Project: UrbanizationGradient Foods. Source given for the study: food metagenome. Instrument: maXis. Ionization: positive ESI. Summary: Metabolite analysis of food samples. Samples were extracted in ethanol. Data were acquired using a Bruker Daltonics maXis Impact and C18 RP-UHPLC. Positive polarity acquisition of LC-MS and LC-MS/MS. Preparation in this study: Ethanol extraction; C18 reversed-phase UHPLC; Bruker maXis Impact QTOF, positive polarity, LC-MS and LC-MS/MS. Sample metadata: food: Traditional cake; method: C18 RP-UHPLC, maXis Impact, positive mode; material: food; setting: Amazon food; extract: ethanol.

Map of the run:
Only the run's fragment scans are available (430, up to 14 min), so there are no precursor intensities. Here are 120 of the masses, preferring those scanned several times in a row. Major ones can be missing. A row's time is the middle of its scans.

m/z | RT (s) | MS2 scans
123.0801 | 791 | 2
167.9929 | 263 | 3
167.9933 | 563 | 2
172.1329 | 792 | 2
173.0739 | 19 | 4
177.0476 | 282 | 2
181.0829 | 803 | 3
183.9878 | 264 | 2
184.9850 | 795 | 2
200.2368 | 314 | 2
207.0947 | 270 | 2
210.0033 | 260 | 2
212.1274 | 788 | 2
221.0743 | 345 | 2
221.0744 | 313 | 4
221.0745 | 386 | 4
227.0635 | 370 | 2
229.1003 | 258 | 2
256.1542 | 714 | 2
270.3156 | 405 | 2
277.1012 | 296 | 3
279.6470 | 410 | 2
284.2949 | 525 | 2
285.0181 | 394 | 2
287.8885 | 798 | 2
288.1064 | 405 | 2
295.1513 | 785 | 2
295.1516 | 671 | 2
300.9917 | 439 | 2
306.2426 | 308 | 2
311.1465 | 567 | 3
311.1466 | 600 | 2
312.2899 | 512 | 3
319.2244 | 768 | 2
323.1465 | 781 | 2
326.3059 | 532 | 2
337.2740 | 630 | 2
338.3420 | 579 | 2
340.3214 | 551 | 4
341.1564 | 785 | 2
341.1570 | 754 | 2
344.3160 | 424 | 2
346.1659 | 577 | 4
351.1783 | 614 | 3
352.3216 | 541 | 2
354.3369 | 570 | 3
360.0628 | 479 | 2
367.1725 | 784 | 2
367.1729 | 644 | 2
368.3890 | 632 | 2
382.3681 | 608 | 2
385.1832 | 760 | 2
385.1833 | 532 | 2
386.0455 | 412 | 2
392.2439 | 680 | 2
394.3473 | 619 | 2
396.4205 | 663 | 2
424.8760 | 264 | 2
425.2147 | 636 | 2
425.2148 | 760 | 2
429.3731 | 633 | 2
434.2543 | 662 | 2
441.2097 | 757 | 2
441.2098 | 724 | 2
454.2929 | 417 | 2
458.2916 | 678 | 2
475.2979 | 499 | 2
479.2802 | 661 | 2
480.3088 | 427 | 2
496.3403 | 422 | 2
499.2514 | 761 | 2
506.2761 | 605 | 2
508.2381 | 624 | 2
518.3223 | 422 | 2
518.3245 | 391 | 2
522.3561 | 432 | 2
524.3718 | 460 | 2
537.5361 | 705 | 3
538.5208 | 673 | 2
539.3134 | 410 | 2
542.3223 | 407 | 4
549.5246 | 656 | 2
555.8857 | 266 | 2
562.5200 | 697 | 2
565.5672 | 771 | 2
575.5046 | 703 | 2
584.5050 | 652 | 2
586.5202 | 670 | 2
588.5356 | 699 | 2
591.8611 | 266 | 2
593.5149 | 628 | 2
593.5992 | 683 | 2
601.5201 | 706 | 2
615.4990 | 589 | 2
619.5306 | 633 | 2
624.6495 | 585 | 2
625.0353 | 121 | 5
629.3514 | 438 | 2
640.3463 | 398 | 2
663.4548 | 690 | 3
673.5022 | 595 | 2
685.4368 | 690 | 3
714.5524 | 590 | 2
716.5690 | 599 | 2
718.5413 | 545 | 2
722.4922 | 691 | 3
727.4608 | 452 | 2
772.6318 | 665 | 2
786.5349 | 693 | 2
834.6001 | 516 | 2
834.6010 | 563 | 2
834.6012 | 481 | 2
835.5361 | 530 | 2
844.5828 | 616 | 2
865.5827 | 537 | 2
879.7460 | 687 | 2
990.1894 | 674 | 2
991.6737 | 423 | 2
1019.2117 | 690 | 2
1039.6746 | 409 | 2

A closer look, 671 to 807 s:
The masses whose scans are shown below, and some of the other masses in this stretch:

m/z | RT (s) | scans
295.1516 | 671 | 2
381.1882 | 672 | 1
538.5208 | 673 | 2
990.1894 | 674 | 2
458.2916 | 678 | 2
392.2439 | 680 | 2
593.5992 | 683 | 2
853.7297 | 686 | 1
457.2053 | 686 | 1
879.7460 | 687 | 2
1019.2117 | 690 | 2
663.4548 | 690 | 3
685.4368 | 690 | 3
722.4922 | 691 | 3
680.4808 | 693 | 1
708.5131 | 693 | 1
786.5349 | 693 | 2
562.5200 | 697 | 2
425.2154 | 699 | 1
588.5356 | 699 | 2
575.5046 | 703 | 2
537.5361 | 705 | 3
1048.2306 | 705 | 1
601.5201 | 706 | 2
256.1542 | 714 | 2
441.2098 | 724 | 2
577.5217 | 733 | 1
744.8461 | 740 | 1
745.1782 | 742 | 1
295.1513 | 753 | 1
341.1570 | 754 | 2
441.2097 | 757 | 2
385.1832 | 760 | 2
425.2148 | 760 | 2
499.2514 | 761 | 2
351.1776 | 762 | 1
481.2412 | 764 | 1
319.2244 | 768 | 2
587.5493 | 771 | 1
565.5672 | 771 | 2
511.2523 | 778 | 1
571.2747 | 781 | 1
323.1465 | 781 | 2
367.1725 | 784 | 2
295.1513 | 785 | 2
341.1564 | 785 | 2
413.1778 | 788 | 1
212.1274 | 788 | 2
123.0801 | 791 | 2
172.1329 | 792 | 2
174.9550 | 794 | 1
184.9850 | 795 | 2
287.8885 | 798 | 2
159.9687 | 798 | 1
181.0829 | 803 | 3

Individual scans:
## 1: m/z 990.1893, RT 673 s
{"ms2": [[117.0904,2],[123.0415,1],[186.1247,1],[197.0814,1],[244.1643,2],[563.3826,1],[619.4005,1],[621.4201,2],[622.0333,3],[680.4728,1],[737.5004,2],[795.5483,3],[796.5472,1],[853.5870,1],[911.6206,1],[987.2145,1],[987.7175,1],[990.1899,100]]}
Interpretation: Small ions: 117.0904 C6H13O2+.

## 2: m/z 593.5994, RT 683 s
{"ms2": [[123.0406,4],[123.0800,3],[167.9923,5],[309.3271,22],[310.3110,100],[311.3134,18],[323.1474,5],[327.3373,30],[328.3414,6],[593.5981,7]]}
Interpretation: Composition C38H77N2O2+; not identified further. A better scan would help confirm this.

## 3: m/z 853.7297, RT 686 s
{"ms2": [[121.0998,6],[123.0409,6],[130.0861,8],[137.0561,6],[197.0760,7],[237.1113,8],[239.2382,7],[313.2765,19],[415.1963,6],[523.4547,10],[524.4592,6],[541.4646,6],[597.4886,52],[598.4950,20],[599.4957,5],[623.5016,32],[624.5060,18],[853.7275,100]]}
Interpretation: Best ion formula, uncertain: C55H97O6+.

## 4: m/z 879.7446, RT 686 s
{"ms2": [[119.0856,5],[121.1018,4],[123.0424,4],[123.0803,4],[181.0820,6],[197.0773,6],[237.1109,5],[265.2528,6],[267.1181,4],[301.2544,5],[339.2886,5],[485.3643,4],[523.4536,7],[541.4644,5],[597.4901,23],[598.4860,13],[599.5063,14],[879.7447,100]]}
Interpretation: Best ion formula, uncertain: C57H99O6+.

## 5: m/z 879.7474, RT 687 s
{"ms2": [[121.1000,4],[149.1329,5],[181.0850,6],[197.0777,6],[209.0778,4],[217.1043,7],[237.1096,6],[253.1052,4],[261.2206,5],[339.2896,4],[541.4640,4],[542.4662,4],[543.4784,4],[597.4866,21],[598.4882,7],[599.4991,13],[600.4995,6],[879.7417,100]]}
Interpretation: Best ion formula, uncertain: C57H99O6+. A better scan would help confirm this.

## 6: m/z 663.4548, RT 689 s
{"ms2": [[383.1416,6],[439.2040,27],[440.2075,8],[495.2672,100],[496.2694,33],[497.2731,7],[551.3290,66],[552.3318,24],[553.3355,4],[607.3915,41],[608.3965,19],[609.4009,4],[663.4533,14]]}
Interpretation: Composition C42H64O4P+; not identified further.

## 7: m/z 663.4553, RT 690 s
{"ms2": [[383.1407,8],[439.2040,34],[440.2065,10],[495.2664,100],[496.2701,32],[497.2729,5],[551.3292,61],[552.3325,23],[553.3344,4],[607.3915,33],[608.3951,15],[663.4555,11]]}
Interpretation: Composition C42H64O4P+; not identified further.

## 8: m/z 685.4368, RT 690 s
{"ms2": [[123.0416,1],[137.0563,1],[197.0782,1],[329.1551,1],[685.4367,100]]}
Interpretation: Best ion formula, uncertain: C42H63NaO4P+. This ion alone may not settle the call.

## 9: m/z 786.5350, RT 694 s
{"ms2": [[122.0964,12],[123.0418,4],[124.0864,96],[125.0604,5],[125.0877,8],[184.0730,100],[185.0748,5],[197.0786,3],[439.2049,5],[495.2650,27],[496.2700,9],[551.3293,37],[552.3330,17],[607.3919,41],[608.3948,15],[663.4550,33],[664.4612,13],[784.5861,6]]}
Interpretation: Small ions: 124.0864 C6H10N3+, 122.0964 C8H12N+.

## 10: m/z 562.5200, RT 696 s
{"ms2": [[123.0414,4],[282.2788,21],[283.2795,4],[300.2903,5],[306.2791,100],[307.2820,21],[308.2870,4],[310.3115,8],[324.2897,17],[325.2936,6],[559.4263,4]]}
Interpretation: Ion C36H68NO3+, likely [M+H]+ of C36H67NO3; structure open.

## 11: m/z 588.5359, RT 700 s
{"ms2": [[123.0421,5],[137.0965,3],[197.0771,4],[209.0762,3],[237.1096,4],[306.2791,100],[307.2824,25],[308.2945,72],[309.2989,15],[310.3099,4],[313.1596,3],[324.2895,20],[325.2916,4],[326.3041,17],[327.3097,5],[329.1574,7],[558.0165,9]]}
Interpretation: Ion C38H70NO3+, likely [M+H]+ of C38H69NO3; structure open.

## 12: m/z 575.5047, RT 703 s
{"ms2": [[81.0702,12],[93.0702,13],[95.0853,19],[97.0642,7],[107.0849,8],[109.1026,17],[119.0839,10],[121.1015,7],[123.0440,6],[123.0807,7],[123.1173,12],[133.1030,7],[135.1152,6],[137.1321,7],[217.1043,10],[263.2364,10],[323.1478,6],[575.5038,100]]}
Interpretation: Best ion formula, uncertain: C37H67O4+.

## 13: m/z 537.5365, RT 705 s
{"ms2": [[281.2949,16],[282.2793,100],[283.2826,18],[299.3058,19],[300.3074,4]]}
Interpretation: Composition C34H69N2O2+; not identified further.

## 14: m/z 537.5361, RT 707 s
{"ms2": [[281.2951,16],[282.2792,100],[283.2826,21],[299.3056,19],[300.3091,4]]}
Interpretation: Composition C34H69N2O2+; not identified further.

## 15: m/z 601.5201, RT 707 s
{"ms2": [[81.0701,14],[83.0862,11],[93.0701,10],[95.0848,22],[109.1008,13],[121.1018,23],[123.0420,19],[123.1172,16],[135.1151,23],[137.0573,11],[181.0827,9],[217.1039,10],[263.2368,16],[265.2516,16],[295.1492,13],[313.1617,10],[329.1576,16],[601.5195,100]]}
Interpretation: Best ion formula, uncertain: C39H69O4+.

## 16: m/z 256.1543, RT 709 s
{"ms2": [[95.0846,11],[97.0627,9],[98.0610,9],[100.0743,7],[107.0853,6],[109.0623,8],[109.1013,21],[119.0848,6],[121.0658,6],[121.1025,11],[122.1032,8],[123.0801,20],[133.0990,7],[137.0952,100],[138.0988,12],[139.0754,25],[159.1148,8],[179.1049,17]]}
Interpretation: Composition C13H22NO4+; not identified further. A better scan would help confirm this.
Fragment ions:
  95.0846 C7H11+ loss of C6H11NO4
  100.0743 C5H10NO+ loss of C8H12O3
  107.0853 C8H11+ loss of C5H11NO4
  109.1013 C8H13+ loss of C5H9NO4
  119.0848 C9H11+ loss of C4H11NO4
  123.0801 C8H11O+ loss of C5H11NO3
  137.0952 C9H13O+ loss of C4H9NO3
  139.0754 C8H11O2+ loss of C5H11NO2
  179.1049 C11H15O2+ loss of C2H7NO2

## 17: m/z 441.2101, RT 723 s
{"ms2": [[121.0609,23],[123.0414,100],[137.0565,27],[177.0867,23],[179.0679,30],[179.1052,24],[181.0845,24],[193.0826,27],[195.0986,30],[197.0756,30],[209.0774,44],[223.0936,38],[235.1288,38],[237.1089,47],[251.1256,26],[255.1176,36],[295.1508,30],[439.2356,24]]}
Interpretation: Mass differences fit C6H10O4 to 295.1508.

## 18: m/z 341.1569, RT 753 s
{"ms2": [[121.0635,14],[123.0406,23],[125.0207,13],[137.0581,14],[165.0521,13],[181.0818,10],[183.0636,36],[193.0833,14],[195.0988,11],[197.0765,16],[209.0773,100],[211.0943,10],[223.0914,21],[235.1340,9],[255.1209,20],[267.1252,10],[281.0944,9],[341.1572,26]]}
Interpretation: Best ion formula, uncertain: C15H26NaO7+. This ion alone may not settle the call.
Fragment ions:
  121.0635 C8H9O+
  125.0207 C4H6NaO3+
  165.0521 C7H10NaO3+ loss of C8H16O4
  181.0818 C8H14NaO3+ loss of C7H12O4
  183.0636 C9H11O4+
  193.0833 C9H14NaO3+ loss of C6H12O4
  195.0988 C9H16NaO3+ loss of C6H10O4
  209.0773 C9H14NaO4+ loss of C6H12O3
  255.1209 C13H19O5+
  341.1572 C15H26NaO7+ (precursor)

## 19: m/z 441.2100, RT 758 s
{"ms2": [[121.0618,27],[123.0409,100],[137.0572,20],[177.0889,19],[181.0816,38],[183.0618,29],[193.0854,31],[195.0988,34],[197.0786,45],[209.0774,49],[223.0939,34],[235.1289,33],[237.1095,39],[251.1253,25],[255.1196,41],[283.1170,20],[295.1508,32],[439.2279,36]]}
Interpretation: Ion C20H34NaO9+, likely [M+Na]+ of C20H34O9; structure open. A better scan would help confirm this.
Fragment ions:
  121.0618 C6H10NaO+
  137.0572 C6H10NaO2+
  183.0618 C7H12NaO4+
  193.0854 C11H13O3+
  195.0988 C9H16NaO3+
  197.0786 C8H14NaO4+
  209.0774 C9H14NaO4+
  223.0939 C10H16NaO4+
  235.1289 C12H20NaO3+
  237.1095 C11H18NaO4+
  251.1253 C12H20NaO4+ loss of C8H14O5
  255.1196 C11H20NaO5+ loss of C9H14O4
  283.1170 C14H19O6+
  295.1508 C14H24NaO5+ loss of C6H10O4

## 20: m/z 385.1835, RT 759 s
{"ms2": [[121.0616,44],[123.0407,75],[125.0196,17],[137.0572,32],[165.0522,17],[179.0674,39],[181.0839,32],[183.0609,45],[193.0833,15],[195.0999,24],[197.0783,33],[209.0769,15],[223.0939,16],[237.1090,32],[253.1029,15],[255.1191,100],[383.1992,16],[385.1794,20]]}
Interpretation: Best ion formula, uncertain: C17H30NaO8+.
Fragment ions:
  121.0616 C6H10NaO+
  125.0196 C4H6NaO3+
  137.0572 C6H10NaO2+
  165.0522 C7H10NaO3+
  179.0674 C8H12NaO3+
  193.0833 C9H14NaO3+ loss of C8H16O5
  195.0999 C11H15O3+
  197.0783 C8H14NaO4+ loss of C9H16O4
  209.0769 C9H14NaO4+ loss of C8H16O4
  223.0939 C10H16NaO4+ loss of C7H14O4
  237.1090 C11H18NaO4+ loss of C6H12O4
  253.1029 C11H18NaO5+ loss of C6H12O3
  255.1191 C11H20NaO5+ loss of C6H10O3
  385.1794 C17H30NaO8+ (precursor)

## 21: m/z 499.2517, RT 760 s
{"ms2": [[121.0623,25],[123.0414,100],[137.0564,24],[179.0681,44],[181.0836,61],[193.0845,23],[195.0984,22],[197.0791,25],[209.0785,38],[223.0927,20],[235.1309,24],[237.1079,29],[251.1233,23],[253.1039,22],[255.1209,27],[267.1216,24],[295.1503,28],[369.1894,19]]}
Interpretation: Best ion formula, uncertain: C23H40NaO10+. This ion alone may not settle the call.
Fragment ions:
  121.0623 C6H10NaO+
  137.0564 C6H10NaO2+
  179.0681 C8H12NaO3+
  181.0836 C8H14NaO3+
  193.0845 C11H13O3+
  195.0984 C9H16NaO3+
  197.0791 C10H13O4+
  209.0785 C9H14NaO4+
  223.0927 C10H16NaO4+
  237.1079 C11H18NaO4+
  253.1039 C11H18NaO5+
  255.1209 C13H19O5+
  267.1216 C14H19O5+
  295.1503 C14H24NaO5+
  369.1894 C19H29O7+

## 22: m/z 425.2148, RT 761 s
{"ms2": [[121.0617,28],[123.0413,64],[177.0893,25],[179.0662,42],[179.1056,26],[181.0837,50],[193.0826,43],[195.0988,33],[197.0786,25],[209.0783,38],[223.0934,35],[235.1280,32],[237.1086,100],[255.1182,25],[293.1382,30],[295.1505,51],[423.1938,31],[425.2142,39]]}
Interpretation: Ion C20H34NaO8+, likely [M+Na]+ of C20H34O8; structure open.
Fragment ions:
  121.0617 C6H10NaO+
  177.0893 C11H13O2+
  179.0662 C8H12NaO3+
  179.1056 C11H15O2+
  181.0837 C8H14NaO3+
  193.0826 C9H14NaO3+
  195.0988 C9H16NaO3+
  197.0786 C8H14NaO4+
  209.0783 C9H14NaO4+
  223.0934 C10H16NaO4+
  237.1086 C11H18NaO4+ loss of C9H16O4
  295.1505 C14H24NaO5+ loss of C6H10O3
  425.2142 C20H34NaO8+ (precursor)

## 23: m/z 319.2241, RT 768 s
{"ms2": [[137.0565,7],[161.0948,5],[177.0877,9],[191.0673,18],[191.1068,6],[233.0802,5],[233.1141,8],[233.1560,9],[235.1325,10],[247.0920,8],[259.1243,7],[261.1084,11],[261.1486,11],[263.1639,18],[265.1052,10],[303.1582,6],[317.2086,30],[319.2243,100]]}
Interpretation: Best ion formula, uncertain: C18H32NaO3+. A better scan would help confirm this.

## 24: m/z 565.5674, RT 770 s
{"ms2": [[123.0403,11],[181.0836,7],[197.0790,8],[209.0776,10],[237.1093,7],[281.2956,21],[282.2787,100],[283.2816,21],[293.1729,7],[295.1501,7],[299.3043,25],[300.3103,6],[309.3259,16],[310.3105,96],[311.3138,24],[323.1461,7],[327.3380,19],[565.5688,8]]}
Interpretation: Best ion formula, uncertain: C36H73N2O2+. A better scan would help confirm this.

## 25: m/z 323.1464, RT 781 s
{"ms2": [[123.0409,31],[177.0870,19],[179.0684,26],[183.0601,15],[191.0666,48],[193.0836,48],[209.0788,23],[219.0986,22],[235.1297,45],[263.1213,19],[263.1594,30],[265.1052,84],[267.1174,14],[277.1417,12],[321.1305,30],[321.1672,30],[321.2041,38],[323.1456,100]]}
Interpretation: Best ion formula, uncertain: C15H24NaO6+. A better scan would help confirm this.

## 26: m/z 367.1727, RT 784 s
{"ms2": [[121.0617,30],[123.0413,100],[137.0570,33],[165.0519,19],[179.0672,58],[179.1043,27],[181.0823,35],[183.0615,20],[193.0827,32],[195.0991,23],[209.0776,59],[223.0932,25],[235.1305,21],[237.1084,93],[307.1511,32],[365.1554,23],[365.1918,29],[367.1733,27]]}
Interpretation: Best ion formula, uncertain: C17H28NaO7+. The call may need more than this one scan.
Fragment ions:
  121.0617 C6H10NaO+
  137.0570 C6H10NaO2+
  165.0519 C7H10NaO3+
  179.0672 C8H12NaO3+ loss of C9H16O4
  179.1043 C9H16NaO2+ loss of C8H12O5
  181.0823 C8H14NaO3+ loss of C9H14O4
  183.0615 C7H12NaO4+ loss of C10H16O3
  193.0827 C9H14NaO3+ loss of C8H14O4
  195.0991 C9H16NaO3+ loss of C8H12O4
  209.0776 C9H14NaO4+ loss of C8H14O3
  223.0932 C10H16NaO4+ loss of C7H12O3
  237.1084 C11H18NaO4+ loss of C6H10O3
  307.1511 C15H24NaO5+ loss of C2H4O2
  367.1733 C17H28NaO7+ (precursor)

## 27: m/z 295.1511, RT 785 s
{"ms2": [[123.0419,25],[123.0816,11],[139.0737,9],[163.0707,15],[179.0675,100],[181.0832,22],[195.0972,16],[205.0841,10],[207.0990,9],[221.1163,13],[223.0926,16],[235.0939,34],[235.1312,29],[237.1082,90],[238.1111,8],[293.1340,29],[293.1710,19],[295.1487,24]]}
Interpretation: Best ion formula, uncertain: C14H24NaO5+.
Fragment ions:
  179.0675 C8H12NaO3+ loss of C6H12O2
  181.0832 C8H14NaO3+ loss of C6H10O2
  207.0990 C10H16NaO3+ loss of C4H8O2
  221.1163 C13H17O3+
  223.0926 C10H16NaO4+ loss of C4H8O
  235.0939 C11H16NaO4+ loss of C3H8O
  235.1312 C14H19O3+
  237.1082 C11H18NaO4+ loss of C3H6O
  295.1487 C14H24NaO5+ (precursor)
Chance of each structure for C14H24O5 [M+Na]+:
  1,2-bis[(4S)-2,2-dimethyl-1,3-dioxolan-4-yl]but-3-en-2-ol, C=CC(O)(CC1COC(C)(C)O1)C1COC(C)(C)O1: 16%
  something else: 84%

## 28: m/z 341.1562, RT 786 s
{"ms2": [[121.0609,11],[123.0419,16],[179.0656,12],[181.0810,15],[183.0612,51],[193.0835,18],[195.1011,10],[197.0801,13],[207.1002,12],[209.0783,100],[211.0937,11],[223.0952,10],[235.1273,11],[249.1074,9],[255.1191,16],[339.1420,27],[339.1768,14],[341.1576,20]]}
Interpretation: Best ion formula, uncertain: C15H26NaO7+. This ion alone may not settle the call.
Fragment ions:
  121.0609 C6H10NaO+
  183.0612 C7H12NaO4+ loss of C8H14O3
  193.0835 C9H14NaO3+ loss of C6H12O4
  195.1011 C11H15O3+
  197.0801 C10H13O4+
  207.1002 C12H15O3+
  209.0783 C9H14NaO4+ loss of C6H12O3
  211.0937 C9H16NaO4+ loss of C6H10O3
  223.0952 C12H15O4+
  255.1191 C11H20NaO5+ loss of C4H6O2
  341.1576 C15H26NaO7+ (precursor)

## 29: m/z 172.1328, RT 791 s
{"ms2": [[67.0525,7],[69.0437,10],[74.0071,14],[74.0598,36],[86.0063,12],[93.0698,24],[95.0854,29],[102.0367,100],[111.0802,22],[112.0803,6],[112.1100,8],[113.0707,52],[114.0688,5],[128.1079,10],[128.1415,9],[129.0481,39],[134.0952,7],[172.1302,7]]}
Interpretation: Small ions: 113.0707 C5H9N2O+, 111.0802 C7H11O+, 95.0854 C7H11+, 74.0598 C3H8NO+.

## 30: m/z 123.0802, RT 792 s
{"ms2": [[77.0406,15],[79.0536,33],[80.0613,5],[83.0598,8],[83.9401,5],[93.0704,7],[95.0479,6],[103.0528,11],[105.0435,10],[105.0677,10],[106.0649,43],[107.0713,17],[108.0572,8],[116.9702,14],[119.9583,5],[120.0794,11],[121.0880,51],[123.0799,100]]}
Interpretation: Mass differences fit C2H4 to 95.0479. Small ions: 83.0598 C4H7N2+, 79.0536 C6H7+.

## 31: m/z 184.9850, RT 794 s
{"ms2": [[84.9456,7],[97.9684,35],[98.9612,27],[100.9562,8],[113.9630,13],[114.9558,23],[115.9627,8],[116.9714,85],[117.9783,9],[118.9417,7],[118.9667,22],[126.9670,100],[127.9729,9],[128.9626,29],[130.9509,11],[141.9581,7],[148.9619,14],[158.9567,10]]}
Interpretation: Likely inorganic or metal-containing ion.

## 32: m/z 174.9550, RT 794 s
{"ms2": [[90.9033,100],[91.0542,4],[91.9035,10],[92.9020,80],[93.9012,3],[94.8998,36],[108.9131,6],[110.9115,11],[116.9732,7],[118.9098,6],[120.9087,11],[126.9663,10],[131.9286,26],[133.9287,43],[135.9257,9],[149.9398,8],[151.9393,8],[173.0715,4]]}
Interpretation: Likely inorganic or metal-containing ion.

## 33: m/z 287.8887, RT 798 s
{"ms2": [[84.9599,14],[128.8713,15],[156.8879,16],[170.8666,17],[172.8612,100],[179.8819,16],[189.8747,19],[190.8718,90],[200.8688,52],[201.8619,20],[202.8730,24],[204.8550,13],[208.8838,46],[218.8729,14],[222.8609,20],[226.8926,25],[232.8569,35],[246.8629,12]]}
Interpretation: Likely inorganic or metal-containing ion.

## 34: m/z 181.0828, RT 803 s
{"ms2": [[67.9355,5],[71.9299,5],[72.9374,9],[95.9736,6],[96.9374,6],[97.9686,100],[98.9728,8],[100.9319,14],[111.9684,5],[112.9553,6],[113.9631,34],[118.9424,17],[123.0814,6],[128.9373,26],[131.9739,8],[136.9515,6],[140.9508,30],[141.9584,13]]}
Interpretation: Likely inorganic or metal-containing ion.

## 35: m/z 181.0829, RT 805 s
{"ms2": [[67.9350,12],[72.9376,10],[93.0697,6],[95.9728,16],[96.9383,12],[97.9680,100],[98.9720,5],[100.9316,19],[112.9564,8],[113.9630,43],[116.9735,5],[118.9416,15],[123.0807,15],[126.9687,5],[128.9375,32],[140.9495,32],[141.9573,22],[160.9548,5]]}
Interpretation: Likely inorganic or metal-containing ion.

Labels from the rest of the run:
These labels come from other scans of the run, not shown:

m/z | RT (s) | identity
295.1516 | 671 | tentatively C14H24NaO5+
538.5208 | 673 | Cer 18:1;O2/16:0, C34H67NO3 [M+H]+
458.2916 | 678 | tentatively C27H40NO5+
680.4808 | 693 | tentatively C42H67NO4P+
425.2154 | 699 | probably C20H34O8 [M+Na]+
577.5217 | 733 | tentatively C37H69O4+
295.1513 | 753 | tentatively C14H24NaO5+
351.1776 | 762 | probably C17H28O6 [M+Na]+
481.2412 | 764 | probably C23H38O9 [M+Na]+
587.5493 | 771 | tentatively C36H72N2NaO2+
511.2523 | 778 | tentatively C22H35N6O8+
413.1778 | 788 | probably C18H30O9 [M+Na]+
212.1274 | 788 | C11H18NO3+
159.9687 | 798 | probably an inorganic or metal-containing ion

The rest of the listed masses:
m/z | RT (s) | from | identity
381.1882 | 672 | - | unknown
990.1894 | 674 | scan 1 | unknown
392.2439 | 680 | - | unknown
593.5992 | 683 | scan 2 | probably C38H77N2O2+
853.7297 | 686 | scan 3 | tentatively C55H97O6+
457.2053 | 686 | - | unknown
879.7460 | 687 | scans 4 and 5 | tentatively C57H99O6+
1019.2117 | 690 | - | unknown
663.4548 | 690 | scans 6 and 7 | probably C42H64O4P+
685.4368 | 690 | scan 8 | tentatively C42H63NaO4P+
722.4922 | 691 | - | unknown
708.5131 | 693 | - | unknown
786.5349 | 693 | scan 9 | unknown
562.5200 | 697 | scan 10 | probably C36H67NO3 [M+H]+
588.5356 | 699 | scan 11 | probably C38H69NO3 [M+H]+
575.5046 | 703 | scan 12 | tentatively C37H67O4+
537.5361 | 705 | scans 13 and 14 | probably C34H69N2O2+
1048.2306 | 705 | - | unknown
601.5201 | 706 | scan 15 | tentatively C39H69O4+
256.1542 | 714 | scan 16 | probably C13H22NO4+
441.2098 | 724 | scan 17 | unknown
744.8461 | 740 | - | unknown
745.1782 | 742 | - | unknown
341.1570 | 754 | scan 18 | tentatively C15H26NaO7+
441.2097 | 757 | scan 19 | probably C20H34O9 [M+Na]+
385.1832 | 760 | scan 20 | tentatively C17H30NaO8+
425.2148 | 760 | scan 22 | probably C20H34O8 [M+Na]+
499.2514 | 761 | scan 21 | tentatively C23H40NaO10+
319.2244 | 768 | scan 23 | tentatively C18H32NaO3+
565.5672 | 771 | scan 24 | tentatively C36H73N2O2+
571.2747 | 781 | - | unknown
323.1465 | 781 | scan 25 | tentatively C15H24NaO6+
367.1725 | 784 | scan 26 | tentatively C17H28NaO7+
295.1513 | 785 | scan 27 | tentatively C14H24NaO5+
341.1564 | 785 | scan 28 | tentatively C15H26NaO7+
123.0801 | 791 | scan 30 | unknown
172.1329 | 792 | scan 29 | unknown
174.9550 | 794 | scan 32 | probably an inorganic or metal-containing ion
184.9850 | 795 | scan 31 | probably an inorganic or metal-containing ion
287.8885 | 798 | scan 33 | probably an inorganic or metal-containing ion
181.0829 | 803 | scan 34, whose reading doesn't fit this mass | unknown